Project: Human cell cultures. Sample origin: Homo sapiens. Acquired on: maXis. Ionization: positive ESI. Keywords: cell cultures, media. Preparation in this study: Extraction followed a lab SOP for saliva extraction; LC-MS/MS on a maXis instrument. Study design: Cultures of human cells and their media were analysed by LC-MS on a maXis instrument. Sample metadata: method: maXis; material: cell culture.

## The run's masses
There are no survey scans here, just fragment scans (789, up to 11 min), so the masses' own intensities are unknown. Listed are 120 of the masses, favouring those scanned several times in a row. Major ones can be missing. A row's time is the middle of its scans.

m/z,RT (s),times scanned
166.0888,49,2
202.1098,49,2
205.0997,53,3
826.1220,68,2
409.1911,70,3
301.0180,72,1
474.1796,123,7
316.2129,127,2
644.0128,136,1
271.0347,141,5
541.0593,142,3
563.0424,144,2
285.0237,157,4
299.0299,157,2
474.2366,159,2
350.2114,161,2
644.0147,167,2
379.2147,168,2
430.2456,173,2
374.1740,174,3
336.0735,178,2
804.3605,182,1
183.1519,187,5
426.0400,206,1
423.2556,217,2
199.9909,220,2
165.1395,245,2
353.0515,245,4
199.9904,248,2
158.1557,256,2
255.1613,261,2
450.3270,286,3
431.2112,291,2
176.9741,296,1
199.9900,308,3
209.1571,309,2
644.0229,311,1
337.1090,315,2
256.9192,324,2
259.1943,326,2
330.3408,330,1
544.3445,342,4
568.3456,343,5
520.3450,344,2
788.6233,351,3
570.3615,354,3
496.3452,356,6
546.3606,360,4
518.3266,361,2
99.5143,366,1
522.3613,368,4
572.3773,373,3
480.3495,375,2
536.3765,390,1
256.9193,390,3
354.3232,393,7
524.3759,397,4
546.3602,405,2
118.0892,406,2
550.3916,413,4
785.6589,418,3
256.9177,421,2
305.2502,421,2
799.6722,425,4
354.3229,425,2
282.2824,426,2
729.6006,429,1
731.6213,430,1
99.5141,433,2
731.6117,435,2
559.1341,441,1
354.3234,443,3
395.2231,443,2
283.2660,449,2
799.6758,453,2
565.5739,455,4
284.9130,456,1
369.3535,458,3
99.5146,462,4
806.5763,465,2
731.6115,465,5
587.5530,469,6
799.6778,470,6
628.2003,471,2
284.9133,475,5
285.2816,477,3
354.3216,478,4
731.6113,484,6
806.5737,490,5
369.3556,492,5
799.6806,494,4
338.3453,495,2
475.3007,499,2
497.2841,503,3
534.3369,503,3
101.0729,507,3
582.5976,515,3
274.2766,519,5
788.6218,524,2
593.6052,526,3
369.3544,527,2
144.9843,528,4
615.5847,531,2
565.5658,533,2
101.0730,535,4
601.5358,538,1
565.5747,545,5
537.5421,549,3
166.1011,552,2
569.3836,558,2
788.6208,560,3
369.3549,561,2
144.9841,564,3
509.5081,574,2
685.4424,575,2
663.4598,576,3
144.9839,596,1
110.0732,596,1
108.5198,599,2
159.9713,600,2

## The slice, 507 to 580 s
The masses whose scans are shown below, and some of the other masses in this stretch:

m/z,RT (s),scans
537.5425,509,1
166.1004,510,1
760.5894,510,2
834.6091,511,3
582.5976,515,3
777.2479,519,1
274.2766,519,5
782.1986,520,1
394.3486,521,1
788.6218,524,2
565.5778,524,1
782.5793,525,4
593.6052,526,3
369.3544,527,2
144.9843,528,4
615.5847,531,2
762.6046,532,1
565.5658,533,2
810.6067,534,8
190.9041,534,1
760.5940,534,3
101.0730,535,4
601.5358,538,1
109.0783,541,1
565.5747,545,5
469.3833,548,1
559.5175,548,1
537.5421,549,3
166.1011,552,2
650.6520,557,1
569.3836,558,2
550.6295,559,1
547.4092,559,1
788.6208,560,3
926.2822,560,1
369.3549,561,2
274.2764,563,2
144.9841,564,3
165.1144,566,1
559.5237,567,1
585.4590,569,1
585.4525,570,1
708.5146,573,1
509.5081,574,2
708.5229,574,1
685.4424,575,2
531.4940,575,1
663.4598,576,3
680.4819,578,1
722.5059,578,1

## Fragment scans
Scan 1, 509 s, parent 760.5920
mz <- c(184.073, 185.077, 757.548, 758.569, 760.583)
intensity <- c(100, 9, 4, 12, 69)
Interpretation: Lipid: PC 34:1 (C42H82NO8P, [M+H]+).
Assigned peaks: 760.583 precursor; 184.073 C5H15NO4P+

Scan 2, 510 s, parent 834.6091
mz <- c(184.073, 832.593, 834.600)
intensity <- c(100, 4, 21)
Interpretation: phosphatidylcholine; PC 40:6; C48H84NO8P; [M+H]+. Sum composition; the individual chains are not resolved.
Assigned peaks: 184.073 C5H15NO4P+

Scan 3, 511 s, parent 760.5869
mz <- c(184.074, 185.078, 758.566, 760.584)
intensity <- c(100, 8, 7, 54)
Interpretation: Lipid: PC 34:1 (C42H82NO8P, [M+H]+).
Assigned peaks: 760.584 precursor; 184.074 C5H15NO4P+

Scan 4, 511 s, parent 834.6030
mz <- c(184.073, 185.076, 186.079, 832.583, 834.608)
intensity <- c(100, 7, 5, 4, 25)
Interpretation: Level 3: PC 40:6 | C48H84NO8P | [M+H]+.
Assigned peaks: 834.608 precursor; 184.073 C5H15NO4P+

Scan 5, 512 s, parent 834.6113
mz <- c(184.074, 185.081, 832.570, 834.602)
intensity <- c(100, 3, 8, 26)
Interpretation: Level 3: PC 40:6 | C48H84NO8P | [M+H]+. Only the total of carbons and double bonds is known.
Assigned peaks: 834.602 precursor; 184.074 C5H15NO4P+

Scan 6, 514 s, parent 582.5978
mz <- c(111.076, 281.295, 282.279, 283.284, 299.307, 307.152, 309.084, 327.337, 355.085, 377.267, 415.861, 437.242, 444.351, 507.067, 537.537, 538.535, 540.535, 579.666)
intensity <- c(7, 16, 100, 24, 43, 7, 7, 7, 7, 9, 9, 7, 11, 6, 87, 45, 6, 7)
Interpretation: Likely N-[2-(hexadecanoylamino)ethyl]octadecanamide, CCCCCCCCCCCCCCCCCC(=O)NCCNC(=O)CCCCCCCCCCCCCCC or a close isomer (C36H72N2O2, [M+NH4]+).
Assigned peaks: 538.535 C33H68N3O2+; 537.537 C34H69N2O2+; 327.337 C20H43N2O+; 299.307 C18H39N2O+; 282.279 C18H36NO+; 281.295 C18H37N2+

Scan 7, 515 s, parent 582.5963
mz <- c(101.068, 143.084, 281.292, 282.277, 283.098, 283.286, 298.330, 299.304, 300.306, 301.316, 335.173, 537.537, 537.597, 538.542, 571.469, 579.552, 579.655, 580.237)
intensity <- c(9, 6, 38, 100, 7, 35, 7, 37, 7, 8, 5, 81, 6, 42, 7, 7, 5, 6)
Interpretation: Tentative composition C36H76N3O2+.
Assigned peaks: 537.537 C34H69N2O2+; 299.304 C18H39N2O+

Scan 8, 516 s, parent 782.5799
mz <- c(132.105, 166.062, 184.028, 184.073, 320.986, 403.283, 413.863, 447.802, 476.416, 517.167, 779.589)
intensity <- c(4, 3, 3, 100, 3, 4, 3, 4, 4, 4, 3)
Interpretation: A weak lead: PC 36:4, C44H80NO8P, [M+H]+.
Assigned peaks: 184.073 C5H15NO4P+

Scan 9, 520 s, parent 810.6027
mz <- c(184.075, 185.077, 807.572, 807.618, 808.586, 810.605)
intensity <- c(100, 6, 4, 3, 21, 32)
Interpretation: Composition C44H86NNaO8P+; not identified further. Likely class: Glycerophospholipids. This ion alone may not settle the call.

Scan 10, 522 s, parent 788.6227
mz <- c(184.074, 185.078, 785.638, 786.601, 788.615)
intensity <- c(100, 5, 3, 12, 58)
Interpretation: Lipid: PC 36:1 (C44H86NO8P, [M+H]+).
Assigned peaks: 788.615 precursor; 184.074 C5H15NO4P+

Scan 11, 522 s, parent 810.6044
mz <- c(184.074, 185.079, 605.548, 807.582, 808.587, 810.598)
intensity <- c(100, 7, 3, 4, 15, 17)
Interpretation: [M+H]+ of PC 38:4, C46H84NO8P (rule-based lipid annotation).
Assigned peaks: 810.598 precursor; 184.074 C5H15NO4P+

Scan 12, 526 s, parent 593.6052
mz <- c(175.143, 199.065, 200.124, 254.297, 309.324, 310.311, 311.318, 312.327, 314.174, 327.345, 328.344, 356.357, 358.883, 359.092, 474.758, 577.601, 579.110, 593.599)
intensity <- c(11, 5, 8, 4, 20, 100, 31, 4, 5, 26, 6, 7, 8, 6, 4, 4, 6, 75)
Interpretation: Likely CCCCCCCCCCCCCCCCCC(=O)NCCNC(=O)CCCCCCCCCCCCCCCCC or a close isomer (C38H76N2O2, [M+H]+). Likely class: Fatty Acyls.
Assigned peaks: 593.599 precursor; 356.357 C22H46NO2+; 312.327 C20H42NO+; 310.311 C20H40NO+; 309.324 C20H41N2+; 175.143 C8H19N2O2+

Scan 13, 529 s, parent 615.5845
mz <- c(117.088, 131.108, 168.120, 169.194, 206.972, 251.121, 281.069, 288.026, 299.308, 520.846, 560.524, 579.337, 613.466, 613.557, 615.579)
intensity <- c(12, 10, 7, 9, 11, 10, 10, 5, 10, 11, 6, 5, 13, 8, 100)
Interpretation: Elutes with scan 12, and the two masses fit one molecule, C38H76N2O2, as [M+H]+ there and [M+Na]+ here. That would make the ion C38H76N2NaO2+.

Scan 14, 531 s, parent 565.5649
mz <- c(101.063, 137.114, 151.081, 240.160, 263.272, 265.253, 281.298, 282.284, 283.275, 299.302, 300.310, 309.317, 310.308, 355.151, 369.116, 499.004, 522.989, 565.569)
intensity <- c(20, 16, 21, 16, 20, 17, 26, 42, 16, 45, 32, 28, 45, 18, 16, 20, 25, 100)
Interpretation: Tentative composition C36H73N2O2+. A better scan would help confirm this. Much of the strong signal is not assigned to this ion.

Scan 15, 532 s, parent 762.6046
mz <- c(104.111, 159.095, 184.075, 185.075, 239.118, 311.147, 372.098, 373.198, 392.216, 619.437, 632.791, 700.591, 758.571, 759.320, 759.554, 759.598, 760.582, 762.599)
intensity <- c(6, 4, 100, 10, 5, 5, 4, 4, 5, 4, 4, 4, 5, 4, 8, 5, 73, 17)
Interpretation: Fragments are those of a phosphatidylcholine. Mass fits PC 34:0, C42H84NO8P, as [M+H]+.

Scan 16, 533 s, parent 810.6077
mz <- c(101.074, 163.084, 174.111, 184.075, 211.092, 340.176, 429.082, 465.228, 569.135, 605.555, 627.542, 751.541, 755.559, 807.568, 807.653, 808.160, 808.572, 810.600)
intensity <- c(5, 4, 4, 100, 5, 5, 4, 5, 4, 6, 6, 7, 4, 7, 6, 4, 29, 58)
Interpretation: Probably PC 38:4, C46H84NO8P, as [M+H]+.
Assigned peaks: 810.600 precursor; 627.542 C41H71O4+; 605.555 C39H73O4+

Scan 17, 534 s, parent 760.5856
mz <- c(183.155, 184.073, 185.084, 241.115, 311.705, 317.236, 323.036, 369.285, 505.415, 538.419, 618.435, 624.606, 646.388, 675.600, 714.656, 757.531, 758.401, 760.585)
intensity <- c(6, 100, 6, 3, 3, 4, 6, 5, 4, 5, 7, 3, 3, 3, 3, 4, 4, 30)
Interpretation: Likely formula C42H82NO8P ([M+H]+, ion C42H83NO8P+).
Assigned peaks: 760.585 precursor; 184.073 C5H15NO4P+

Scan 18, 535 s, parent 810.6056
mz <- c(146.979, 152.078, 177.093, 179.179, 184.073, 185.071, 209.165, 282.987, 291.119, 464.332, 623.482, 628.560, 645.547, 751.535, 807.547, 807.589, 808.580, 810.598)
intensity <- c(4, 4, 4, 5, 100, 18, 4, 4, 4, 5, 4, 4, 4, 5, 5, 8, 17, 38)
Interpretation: Likely formula C46H84NO8P ([M+H]+, ion C46H85NO8P+). Likely class: Glycerophospholipids.
Assigned peaks: 810.598 precursor; 751.535 C43H76O8P+; 464.332 C27H47NO3P+; 184.073 C5H15NO4P+; 179.179 C13H23+

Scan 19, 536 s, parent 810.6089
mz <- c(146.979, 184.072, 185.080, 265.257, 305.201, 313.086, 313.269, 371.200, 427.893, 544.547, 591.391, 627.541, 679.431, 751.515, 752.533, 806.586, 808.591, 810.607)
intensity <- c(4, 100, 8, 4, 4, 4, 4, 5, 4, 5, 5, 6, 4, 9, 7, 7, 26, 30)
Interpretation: Probably PC 38:4, C46H84NO8P, as [M+H]+.
Assigned peaks: 810.607 precursor; 752.533 C42H75NO8P+; 627.541 C41H71O4+; 544.547 C37H70NO+; 185.080 C9H13O4+; 184.072 C5H15NO4P+

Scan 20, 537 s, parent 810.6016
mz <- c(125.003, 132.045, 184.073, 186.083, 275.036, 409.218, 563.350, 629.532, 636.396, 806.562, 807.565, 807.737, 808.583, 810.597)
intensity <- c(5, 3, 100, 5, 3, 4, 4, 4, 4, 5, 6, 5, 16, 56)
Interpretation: Likely formula C46H84NO8P ([M+H]+, ion C46H85NO8P+). Likely class: Glycerophospholipids.
Assigned peaks: 810.597 precursor; 184.073 C5H15NO4P+

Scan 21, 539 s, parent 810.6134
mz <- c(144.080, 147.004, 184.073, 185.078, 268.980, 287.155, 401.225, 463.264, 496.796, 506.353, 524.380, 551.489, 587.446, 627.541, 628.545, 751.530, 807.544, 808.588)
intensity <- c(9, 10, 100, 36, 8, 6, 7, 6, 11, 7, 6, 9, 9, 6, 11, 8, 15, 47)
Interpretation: Likely formula C46H84NO8P ([M+H]+, ion C46H85NO8P+).
Assigned peaks: 751.530 C43H76O8P+; 627.541 C41H71O4+; 587.446 C33H64O6P+; 551.489 C38H63O2+; 184.073 C5H15NO4P+; 144.080 C10H10N+

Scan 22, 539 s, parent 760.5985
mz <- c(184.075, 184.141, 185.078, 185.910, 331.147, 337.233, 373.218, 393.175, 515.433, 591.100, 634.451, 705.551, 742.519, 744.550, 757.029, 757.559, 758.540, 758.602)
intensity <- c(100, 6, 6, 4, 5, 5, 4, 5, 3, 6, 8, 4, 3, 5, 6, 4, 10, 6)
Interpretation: A weak lead: PC 34:1, C42H82NO8P, [M+H]+. A better scan would help confirm this.
Assigned peaks: 744.550 C41H79NO8P+; 634.451 C33H65NO8P+

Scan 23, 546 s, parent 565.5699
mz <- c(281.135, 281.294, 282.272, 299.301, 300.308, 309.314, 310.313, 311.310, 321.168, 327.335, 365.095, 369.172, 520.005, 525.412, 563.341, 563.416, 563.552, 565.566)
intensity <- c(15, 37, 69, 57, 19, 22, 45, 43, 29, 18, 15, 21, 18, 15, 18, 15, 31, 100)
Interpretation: Tentative composition C36H73N2O2+.

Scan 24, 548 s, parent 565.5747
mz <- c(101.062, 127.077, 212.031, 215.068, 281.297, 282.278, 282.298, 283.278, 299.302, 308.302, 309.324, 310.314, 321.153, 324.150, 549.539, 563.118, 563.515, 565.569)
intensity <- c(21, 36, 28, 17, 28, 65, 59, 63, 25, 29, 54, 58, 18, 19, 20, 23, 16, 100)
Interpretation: Composition C36H73N2O2+; not identified further. A better scan would help confirm this.

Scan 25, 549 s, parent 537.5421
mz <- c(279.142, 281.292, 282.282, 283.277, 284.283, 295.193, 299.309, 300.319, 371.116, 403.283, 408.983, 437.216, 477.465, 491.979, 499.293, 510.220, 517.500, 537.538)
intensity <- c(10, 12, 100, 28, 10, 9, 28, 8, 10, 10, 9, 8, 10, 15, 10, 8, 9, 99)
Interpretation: Tentative composition C34H69N2O2+.
Structure candidates for C34H68N2O2 [M+H]+, most likely first: N-[2-(hexadecanoylamino)ethyl]hexadecanamide, CCCCCCCCCCCCCCCC(=O)NCCNC(=O)CCCCCCCCCCCCCCC (38%); something else (62%)
Assigned peaks: 537.538 precursor; 477.465 C32H61O2+; 299.309 C18H39N2O+; 283.277 C17H35N2O+; 282.282 C18H36NO+

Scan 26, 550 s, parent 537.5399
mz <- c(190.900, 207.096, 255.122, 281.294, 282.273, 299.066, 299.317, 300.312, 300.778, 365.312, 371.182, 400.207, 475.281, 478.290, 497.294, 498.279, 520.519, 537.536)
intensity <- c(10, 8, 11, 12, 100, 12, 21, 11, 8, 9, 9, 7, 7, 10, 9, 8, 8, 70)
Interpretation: Composition C34H69N2O2+; not identified further. A better scan would help confirm this. Much of the strong signal is not assigned to this ion.

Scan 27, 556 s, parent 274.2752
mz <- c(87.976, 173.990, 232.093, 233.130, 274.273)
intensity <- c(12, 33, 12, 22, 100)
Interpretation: Tentative composition C16H36NO2+.

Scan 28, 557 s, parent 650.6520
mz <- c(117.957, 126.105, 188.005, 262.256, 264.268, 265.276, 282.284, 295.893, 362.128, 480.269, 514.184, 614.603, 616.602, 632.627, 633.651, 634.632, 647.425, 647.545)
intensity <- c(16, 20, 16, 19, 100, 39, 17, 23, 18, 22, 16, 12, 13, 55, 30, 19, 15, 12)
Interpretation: Cer 18:1;O2/24:0, C42H83NO3, [M+H]+; ceramide by its class-specific fragments.
Assigned peaks: 616.602 C41H78NO2+; 264.268 C18H34N+; 262.256 C18H32N+

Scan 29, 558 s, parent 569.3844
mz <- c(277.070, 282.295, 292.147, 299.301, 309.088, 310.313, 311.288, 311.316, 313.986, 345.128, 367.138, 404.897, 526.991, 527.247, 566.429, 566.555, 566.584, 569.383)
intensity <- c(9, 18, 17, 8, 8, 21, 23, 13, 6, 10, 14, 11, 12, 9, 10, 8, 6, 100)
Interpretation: Tentative composition C33H54NaO6+. This ion alone may not settle the call.

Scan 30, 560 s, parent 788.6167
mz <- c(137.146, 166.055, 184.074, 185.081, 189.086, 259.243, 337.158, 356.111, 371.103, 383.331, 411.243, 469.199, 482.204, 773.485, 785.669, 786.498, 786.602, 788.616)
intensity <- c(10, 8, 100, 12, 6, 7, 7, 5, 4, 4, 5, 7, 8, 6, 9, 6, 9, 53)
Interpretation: Tentative composition C44H87NO8P+.
Assigned peaks: 788.616 precursor; 383.331 C27H43O+; 259.243 C19H31+; 185.081 C9H13O4+; 184.074 C5H15NO4P+

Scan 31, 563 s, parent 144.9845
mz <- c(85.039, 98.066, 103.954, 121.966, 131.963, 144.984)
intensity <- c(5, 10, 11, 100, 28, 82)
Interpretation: Likely chromium adduct ion: CrC2H7NO3+.

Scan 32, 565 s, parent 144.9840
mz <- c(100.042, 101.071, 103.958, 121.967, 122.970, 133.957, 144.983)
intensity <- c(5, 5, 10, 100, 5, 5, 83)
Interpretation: Tentative composition C5H2N2NaS+. A better scan would help confirm this. Much of the strong signal is not assigned to this ion.

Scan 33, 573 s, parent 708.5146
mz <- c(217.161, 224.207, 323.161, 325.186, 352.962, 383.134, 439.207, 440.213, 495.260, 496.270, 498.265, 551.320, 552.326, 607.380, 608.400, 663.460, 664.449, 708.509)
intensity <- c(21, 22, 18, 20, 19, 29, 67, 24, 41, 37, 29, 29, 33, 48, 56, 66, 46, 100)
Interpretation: Losses from the precursor: C2H7N to 663.460. Formula candidates: C37H76NO7P2+, score 0.13.

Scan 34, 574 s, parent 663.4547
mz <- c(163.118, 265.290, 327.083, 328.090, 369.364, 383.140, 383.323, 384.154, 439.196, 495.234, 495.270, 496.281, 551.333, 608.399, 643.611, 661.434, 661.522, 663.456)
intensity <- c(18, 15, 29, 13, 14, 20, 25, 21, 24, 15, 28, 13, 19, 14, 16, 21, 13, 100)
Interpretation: Composition C42H64O4P+; not identified further. A better scan would help confirm this.

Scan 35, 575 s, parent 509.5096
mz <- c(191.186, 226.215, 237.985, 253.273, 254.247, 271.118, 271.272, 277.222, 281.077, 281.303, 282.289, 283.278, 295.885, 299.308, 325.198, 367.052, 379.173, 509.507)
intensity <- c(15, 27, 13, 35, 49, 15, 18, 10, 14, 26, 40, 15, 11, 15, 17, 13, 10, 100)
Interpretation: Tentative composition C32H65N2O2+. A better scan would help confirm this.

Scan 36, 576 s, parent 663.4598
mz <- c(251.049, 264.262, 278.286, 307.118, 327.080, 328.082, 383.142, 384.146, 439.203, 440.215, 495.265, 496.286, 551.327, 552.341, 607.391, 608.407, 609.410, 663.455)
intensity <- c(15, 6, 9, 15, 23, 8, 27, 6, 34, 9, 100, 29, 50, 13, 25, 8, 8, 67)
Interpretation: Tentatively Tris(2,4-di-tert-butylphenyl)phosphate, CC(C)(C)c1ccc(OP(=O)(Oc2ccc(C(C)(C)C)cc2C(C)(C)C)Oc2ccc(C(C)(C)C)cc2C(C)(C)C)c(C(C)(C)C)c1 (C42H63O4P, [M+H]+).
Structure candidates for C42H63O4P [M+H]+, most likely first: Tris(2,4-di-tert-butylphenyl)phosphate, CC(C)(C)c1ccc(OP(=O)(Oc2ccc(C(C)(C)C)cc2C(C)(C)C)Oc2ccc(C(C)(C)C)cc2C(C)(C)C)c(C(C)(C)C)c1 (62%); something else (38%)
Assigned peaks: 663.455 precursor; 609.410 C38H58O4P+; 607.391 C38H56O4P+; 551.327 C34H48O4P+; 495.265 C30H40O4P+; 439.203 C26H32O4P+; 383.142 C22H24O4P+

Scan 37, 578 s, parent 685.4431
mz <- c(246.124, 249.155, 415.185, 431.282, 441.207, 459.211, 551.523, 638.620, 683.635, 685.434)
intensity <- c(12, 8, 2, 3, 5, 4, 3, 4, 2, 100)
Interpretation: Appears at about the same time as scan 36, and the two masses fit one molecule, C42H63O4P, as [M+H]+ there and [M+Na]+ here. The ion is then C42H63NaO4P+.

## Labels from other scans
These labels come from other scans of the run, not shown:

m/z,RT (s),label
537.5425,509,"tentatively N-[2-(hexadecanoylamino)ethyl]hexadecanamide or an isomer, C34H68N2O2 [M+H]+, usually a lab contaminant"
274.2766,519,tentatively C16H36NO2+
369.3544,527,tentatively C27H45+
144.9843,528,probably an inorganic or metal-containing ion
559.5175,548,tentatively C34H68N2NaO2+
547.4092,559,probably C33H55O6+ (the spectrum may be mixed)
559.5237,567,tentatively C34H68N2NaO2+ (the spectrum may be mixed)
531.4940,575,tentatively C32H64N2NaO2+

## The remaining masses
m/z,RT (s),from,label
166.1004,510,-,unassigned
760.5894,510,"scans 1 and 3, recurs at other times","PC 34:1, C42H82NO8P [M+H]+ (perhaps background, or a peak's tail)"
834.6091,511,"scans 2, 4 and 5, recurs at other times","PC 40:6, C48H84NO8P [M+H]+ (perhaps background, or a peak's tail)"
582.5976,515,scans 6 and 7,"likely N-[2-(hexadecanoylamino)ethyl]octadecanamide or an isomer, C36H72N2O2 [M+NH4]+, usually a lab contaminant"
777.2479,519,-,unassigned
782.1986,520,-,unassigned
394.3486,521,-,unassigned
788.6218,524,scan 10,"PC 36:1, C44H86NO8P [M+H]+"
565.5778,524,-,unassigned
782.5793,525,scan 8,"tentatively PC 36:4, C44H80NO8P [M+H]+"
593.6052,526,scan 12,"likely CCCCCCCCCCCCCCCCCC(=O)NCCNC(=O)CCCCCCCCCCCCCCCCC or an isomer, C38H76N2O2 [M+H]+, usually a lab contaminant"
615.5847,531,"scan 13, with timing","probably [M+Na]+ of the molecule that gives 593.6052 (C38H76N2O2), usually a lab contaminant"
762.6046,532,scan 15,"PC 34:0, C42H84NO8P [M+H]+"
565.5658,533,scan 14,tentatively C36H73N2O2+ (the spectrum may be mixed)
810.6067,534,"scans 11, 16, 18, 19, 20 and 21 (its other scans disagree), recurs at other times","PC 38:4, C46H84NO8P [M+H]+ (perhaps background, or a peak's tail)"
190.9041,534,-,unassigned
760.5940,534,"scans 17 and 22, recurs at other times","tentatively PC 34:1, C42H82NO8P [M+H]+ (perhaps background, or a peak's tail)"
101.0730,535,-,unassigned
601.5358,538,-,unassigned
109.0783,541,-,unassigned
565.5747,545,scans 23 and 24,tentatively C36H73N2O2+
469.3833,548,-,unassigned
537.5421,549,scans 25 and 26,tentatively C34H69N2O2+
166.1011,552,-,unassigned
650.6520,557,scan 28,"Cer 18:1;O2/24:0, C42H83NO3 [M+H]+"
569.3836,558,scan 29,tentatively C33H54NaO6+
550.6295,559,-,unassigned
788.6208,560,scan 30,tentatively C44H87NO8P+
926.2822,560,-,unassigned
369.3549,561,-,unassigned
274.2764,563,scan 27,tentatively C16H36NO2+
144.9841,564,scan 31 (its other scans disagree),probably a chromium adduct ion
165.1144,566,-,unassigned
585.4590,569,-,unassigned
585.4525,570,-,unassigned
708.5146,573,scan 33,unassigned
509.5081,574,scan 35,tentatively C32H65N2O2+
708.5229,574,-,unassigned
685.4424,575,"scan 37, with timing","probably [M+Na]+ of the molecule that gives 663.4598 (tentatively Tris(2,4-di-tert-butylphenyl)phosphate), usually a lab contaminant"
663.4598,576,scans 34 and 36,"tentatively Tris(2,4-di-tert-butylphenyl)phosphate, C42H63O4P [M+H]+, usually a lab contaminant"
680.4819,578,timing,"probably [M+NH4]+ of the molecule that gives 663.4598 (tentatively Tris(2,4-di-tert-butylphenyl)phosphate), usually a lab contaminant"
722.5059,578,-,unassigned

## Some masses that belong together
- At 526 s, 2 masses probably come from one molecule, likely CCCCCCCCCCCCCCCCCC(=O)NCCNC(=O)CCCCCCCCCCCCCCCCC or an isomer (C38H76N2O2), usually a lab contaminant: 593.6052 [M+H]+ and 615.5847 [M+Na]+.
- At 576 s, 3 masses probably come from one molecule, tentatively Tris(2,4-di-tert-butylphenyl)phosphate (C42H63O4P), usually a lab contaminant: 663.4598 [M+H]+, 685.4424 [M+Na]+ and 680.4819 [M+NH4]+.